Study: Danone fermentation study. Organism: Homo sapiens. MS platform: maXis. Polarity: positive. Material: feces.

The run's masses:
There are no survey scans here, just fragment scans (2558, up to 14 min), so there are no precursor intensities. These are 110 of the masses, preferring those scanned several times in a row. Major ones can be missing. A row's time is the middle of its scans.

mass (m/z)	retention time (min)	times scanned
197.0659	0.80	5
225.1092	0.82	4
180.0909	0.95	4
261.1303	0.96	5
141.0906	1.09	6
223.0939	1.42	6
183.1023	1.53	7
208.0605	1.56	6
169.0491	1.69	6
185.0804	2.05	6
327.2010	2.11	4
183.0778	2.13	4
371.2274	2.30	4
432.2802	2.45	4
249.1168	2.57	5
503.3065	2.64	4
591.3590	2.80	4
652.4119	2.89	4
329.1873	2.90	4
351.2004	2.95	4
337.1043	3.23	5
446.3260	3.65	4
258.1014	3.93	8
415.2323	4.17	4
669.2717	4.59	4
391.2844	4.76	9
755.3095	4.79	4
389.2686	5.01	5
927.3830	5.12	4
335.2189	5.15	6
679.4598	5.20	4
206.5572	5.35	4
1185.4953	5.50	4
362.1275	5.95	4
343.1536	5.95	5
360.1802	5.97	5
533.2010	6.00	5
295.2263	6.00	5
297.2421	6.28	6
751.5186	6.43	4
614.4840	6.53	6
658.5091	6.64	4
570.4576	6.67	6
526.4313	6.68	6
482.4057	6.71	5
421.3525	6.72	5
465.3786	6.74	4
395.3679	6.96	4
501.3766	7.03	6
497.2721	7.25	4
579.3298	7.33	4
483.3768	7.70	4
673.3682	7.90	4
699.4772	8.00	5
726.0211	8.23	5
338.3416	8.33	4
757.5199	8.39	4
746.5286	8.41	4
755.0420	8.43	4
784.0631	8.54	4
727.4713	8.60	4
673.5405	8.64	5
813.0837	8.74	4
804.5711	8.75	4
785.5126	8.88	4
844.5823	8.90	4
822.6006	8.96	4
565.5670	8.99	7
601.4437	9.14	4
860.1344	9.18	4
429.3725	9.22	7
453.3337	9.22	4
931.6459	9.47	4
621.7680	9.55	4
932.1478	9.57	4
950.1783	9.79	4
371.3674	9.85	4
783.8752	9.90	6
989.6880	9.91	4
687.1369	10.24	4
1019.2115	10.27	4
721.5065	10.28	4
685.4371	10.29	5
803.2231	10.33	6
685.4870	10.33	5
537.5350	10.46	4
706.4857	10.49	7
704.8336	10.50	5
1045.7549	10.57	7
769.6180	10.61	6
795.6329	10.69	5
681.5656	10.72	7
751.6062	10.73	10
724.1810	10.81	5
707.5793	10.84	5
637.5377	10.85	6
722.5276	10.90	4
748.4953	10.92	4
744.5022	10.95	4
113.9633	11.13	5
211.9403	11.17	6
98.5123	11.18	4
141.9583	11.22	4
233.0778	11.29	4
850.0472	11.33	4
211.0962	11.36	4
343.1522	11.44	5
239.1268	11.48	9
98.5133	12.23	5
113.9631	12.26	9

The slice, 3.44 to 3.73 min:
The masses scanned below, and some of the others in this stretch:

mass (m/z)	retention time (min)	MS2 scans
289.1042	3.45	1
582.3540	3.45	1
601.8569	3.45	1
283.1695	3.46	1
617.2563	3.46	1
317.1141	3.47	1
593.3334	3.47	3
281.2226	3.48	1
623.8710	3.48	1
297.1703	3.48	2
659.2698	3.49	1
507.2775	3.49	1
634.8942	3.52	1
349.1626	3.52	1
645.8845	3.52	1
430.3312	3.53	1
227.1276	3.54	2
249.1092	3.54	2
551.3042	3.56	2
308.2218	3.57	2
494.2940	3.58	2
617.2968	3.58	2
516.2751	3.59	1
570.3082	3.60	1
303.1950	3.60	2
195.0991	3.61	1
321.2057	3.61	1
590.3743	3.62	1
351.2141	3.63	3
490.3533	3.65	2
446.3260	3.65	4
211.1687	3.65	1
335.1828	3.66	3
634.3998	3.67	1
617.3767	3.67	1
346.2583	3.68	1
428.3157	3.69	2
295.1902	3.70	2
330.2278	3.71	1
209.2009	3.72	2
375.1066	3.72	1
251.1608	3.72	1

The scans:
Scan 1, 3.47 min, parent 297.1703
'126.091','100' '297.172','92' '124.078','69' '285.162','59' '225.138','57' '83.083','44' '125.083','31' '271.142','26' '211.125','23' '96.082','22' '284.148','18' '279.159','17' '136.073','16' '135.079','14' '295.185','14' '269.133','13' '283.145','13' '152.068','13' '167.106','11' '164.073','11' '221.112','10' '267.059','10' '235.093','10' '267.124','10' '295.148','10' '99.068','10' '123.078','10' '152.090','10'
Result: Losses from the precursor: H2O to 279.159. Low-mass fragments fit 126.091 C7H12NO+. No formula scored well. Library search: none.

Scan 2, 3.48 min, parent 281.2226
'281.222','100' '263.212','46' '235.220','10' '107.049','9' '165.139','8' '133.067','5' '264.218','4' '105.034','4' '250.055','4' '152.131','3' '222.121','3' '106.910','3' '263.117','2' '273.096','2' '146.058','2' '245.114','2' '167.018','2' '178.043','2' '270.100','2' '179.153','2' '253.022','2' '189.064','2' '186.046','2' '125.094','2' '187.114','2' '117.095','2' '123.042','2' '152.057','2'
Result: Losses from the precursor: H2O to 263.212. Fragment formulas: 263.212 C16H27N2O+, 165.139 C10H17N2+, 107.049 C7H7O+. Tentative composition C16H29N2O2+. Estimated probability 0.68.

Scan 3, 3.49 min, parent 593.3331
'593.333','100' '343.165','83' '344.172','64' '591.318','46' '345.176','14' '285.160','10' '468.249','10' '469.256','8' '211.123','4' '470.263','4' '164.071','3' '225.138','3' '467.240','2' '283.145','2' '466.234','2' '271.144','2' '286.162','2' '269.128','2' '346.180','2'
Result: Fragment formulas: 470.263 C26H36N3O5+, 468.249 C26H34N3O5+, 343.165 C19H23N2O4+, 211.123 C14H15N2+. Ion C33H45N4O6+, likely [M+H]+ of C33H44N4O6; structure open. Estimated probability 0.86. Class: Tetrapyrroles and derivatives.
Candidates for C33H44N4O6 [M+H]+, with the chance of each:
CCC1=C(C)C(=O)NC1CC1=NC(=Cc2[nH]c(CC3NC(=O)C(CC)C3C)c(C)c2CCC(=O)O)C(CCC(=O)O)=C1C (in silico): 0.12
CCC=C(C)C(Cc1[nH]c(C=C2N=C(CC3NC(=O)C(C)=C3CC)C(C)=C2CCC(=O)O)c(CCC(=O)O)c1C)NC=O: 0.04
none of these: 0.84

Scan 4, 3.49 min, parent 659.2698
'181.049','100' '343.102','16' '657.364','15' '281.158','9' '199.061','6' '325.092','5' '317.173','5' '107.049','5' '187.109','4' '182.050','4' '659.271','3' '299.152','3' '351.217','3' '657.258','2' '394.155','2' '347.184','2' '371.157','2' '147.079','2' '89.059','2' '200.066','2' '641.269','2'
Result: Peaks explained: 343.102 C15H19O9+, 325.092 C15H17O8+, 199.061 C9H11O5+, 181.049 C9H9O4+. Ion C34H43O13+, likely [M+H]+ of C34H42O13; structure open. Estimated probability 0.86.
Candidates for C34H42O13 [M+H]+, with the chance of each:
COc1cc(C(=O)OCC2OC(OC(CCc3ccc(O)cc3)CC(O)CCc3ccc(O)cc3)C(O)C(O)C2O)cc(OC)c1O (in silico): 0.17
none of these: 0.83

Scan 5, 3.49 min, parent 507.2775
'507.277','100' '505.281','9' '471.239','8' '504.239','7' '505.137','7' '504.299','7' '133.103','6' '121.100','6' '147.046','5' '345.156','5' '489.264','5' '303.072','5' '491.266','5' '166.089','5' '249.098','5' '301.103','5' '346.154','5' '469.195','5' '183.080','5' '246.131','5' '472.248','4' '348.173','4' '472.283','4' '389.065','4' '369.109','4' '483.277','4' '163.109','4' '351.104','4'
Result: Tentative composition C22H44NaO11+. This ion alone may not settle the call.

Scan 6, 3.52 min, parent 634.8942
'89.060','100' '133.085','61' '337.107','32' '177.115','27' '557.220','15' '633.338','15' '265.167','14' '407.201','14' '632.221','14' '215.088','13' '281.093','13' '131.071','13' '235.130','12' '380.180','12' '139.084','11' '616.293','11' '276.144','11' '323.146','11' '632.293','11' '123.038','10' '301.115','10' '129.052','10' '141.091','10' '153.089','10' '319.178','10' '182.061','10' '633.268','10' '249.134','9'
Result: Low-mass fragments fit 141.091 C8H13O2+, 133.085 C6H13O3+, 131.071 C6H11O3+, 89.060 C4H9O2+. No formula scored well. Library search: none.

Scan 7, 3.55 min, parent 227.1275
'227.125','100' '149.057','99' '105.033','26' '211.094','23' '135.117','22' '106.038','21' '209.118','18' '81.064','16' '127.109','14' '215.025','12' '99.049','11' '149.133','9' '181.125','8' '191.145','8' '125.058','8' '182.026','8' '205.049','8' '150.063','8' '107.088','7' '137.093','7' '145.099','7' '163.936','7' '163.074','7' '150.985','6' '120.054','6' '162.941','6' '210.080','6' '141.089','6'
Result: Losses from the precursor: H2O to 209.118. No formula scored well. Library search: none.

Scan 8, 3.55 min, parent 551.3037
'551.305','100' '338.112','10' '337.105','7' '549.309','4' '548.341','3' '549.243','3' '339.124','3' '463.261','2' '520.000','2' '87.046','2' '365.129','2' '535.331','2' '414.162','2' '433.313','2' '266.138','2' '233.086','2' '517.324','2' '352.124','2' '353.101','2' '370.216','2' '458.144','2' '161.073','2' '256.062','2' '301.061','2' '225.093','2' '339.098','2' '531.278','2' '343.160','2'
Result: Ion formula C24H48NaO12+; adduct and structure open. This ion alone may not settle the call.

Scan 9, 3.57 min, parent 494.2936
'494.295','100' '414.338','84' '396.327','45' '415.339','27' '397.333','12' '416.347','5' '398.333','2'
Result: Ion formula C27H44NO5S+; adduct and structure open.

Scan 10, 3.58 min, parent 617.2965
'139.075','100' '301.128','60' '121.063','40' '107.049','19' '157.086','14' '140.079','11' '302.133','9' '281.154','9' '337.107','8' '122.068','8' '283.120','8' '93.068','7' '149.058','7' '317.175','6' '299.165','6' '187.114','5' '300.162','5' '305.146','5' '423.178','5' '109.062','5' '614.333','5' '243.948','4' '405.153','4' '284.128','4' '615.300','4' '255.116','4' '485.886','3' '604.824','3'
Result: Tentative composition C33H45O11+. Estimated probability 0.71.

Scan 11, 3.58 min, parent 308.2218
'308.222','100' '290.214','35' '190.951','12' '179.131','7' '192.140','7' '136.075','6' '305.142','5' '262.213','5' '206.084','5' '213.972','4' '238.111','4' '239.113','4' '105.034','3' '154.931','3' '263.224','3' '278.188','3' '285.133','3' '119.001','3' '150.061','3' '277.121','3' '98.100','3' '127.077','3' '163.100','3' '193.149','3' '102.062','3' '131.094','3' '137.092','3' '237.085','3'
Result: Ion C18H30NO3+, likely [M+H]+ of C18H29NO3; structure open.

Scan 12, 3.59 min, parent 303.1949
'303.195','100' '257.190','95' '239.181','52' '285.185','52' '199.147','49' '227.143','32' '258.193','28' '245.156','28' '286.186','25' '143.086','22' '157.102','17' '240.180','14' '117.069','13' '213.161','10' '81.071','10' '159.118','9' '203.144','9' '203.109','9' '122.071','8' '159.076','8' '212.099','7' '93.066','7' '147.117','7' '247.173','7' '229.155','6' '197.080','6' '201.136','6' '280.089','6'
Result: Losses from the precursor: H2O to 285.185, CH2O2 to 257.190. Ion formula C19H27O3+; adduct and structure open. A better scan would help confirm this. Estimated probability 0.97.

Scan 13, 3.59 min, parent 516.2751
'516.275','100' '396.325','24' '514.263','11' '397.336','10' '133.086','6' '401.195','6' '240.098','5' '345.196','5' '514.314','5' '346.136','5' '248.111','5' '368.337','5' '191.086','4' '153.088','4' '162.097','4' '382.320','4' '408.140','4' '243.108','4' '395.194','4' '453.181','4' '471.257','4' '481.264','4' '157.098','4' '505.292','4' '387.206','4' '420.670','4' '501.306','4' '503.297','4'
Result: Tentative composition C27H43NNaO5S+. This ion alone may not settle the call.

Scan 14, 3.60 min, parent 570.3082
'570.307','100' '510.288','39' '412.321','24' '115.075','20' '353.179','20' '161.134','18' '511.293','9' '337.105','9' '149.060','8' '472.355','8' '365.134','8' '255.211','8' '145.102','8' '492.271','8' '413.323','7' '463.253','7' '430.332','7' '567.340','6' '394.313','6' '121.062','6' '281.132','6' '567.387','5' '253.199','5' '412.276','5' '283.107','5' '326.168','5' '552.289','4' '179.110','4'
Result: Losses from the precursor: C2H4O2 to 510.288. Tentative composition C29H48NO8S+. A better scan would help confirm this. Estimated probability 0.78.

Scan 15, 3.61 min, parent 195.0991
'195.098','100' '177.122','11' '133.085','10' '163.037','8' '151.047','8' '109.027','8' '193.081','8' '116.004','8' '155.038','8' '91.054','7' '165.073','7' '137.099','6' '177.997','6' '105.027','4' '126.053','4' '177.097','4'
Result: Tentative composition C9H16NaO3+. A better scan would help confirm this.

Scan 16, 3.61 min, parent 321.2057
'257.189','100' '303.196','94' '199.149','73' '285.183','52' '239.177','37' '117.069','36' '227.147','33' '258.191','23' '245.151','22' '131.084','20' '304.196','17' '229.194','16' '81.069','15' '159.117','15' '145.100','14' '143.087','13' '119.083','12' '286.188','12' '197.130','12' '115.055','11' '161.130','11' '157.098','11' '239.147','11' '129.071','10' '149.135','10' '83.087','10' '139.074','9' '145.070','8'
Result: Losses from the precursor: H2O to 303.196, 2 H2O to 285.183, CH2O2 + H2O to 257.189. Ion formula C19H29O4+; adduct and structure open. A better scan would help confirm this.

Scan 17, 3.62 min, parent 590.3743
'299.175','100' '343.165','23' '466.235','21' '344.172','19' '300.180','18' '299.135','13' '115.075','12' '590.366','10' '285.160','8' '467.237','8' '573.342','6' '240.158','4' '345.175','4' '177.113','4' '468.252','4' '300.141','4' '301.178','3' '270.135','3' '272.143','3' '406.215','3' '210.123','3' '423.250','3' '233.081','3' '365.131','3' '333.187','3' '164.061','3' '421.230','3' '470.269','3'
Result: Ion formula C26H56NO13+; adduct and structure open. A better scan would help confirm this.

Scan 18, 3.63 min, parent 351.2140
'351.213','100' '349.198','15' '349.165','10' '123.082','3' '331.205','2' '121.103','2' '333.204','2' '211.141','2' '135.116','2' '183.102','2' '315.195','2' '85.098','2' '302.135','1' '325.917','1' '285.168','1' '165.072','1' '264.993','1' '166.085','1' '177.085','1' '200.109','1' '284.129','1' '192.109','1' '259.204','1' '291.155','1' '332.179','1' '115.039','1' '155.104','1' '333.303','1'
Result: Losses from the precursor: H2O to 333.204. Tentative composition C18H32NaO5+. A better scan would help confirm this.

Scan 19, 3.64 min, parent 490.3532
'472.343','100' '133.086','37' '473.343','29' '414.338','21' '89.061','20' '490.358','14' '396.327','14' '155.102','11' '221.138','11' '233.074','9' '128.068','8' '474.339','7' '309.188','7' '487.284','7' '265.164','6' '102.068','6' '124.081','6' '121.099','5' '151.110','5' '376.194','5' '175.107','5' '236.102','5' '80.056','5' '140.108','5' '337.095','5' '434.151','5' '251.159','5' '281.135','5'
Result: Ion formula C29H48NO5+; adduct and structure open. A better scan would help confirm this.

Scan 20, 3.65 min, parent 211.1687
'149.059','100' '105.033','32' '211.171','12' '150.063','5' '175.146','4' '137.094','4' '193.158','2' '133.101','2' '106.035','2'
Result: Ion formula C13H23O2+; adduct and structure open. A better scan would help confirm this. Much of the strong signal is not assigned to this ion.

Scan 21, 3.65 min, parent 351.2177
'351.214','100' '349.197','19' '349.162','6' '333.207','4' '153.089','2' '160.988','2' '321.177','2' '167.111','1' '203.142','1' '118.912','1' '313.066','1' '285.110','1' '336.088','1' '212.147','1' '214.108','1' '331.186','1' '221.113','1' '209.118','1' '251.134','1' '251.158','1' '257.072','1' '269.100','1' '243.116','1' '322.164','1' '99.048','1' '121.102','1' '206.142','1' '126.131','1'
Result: Losses from the precursor: H2O to 333.207. Tentative composition C20H31O5+. A better scan would help confirm this.

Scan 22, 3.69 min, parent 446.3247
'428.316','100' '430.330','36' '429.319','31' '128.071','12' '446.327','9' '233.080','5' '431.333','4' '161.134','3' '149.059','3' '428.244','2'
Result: Ion formula C27H44NO4+; adduct and structure open. A better scan would help confirm this. Estimated probability 0.96.

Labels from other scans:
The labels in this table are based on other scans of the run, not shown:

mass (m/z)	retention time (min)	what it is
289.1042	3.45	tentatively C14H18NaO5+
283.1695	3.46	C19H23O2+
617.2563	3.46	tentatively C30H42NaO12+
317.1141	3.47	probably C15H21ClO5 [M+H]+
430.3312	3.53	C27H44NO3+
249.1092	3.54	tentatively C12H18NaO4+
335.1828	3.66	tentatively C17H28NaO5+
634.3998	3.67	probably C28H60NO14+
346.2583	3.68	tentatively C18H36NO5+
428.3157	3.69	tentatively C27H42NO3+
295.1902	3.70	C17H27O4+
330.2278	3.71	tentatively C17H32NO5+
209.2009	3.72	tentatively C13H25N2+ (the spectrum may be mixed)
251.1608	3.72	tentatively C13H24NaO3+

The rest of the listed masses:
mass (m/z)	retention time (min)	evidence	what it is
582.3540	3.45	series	probably a PEG-type polymer or detergent, in a series 44.026 Da apart in neutral mass
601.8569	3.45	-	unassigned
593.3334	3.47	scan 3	probably C33H44N4O6 [M+H]+
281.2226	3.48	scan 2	tentatively C16H29N2O2+
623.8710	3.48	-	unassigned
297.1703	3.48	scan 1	unassigned
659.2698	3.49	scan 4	probably C34H42O13 [M+H]+
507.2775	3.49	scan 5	tentatively C22H44NaO11+
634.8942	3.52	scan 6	unassigned
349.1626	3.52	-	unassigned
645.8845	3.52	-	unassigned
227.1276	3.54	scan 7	unassigned
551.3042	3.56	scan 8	probably C24H48NaO12+
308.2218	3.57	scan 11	probably C18H29NO3 [M+H]+
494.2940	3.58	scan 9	probably C27H44NO5S+
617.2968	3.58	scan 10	tentatively C33H45O11+
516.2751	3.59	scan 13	tentatively C27H43NNaO5S+
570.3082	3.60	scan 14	tentatively C29H48NO8S+
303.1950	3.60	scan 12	probably C19H27O3+
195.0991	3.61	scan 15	tentatively C9H16NaO3+
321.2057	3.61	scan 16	probably C19H29O4+
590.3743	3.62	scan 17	probably C26H56NO13+
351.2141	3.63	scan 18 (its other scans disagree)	tentatively C18H32NaO5+
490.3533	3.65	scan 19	probably C29H48NO5+
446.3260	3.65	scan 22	probably C27H44NO4+
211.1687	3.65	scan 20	probably C13H23O2+ (the spectrum may be mixed)
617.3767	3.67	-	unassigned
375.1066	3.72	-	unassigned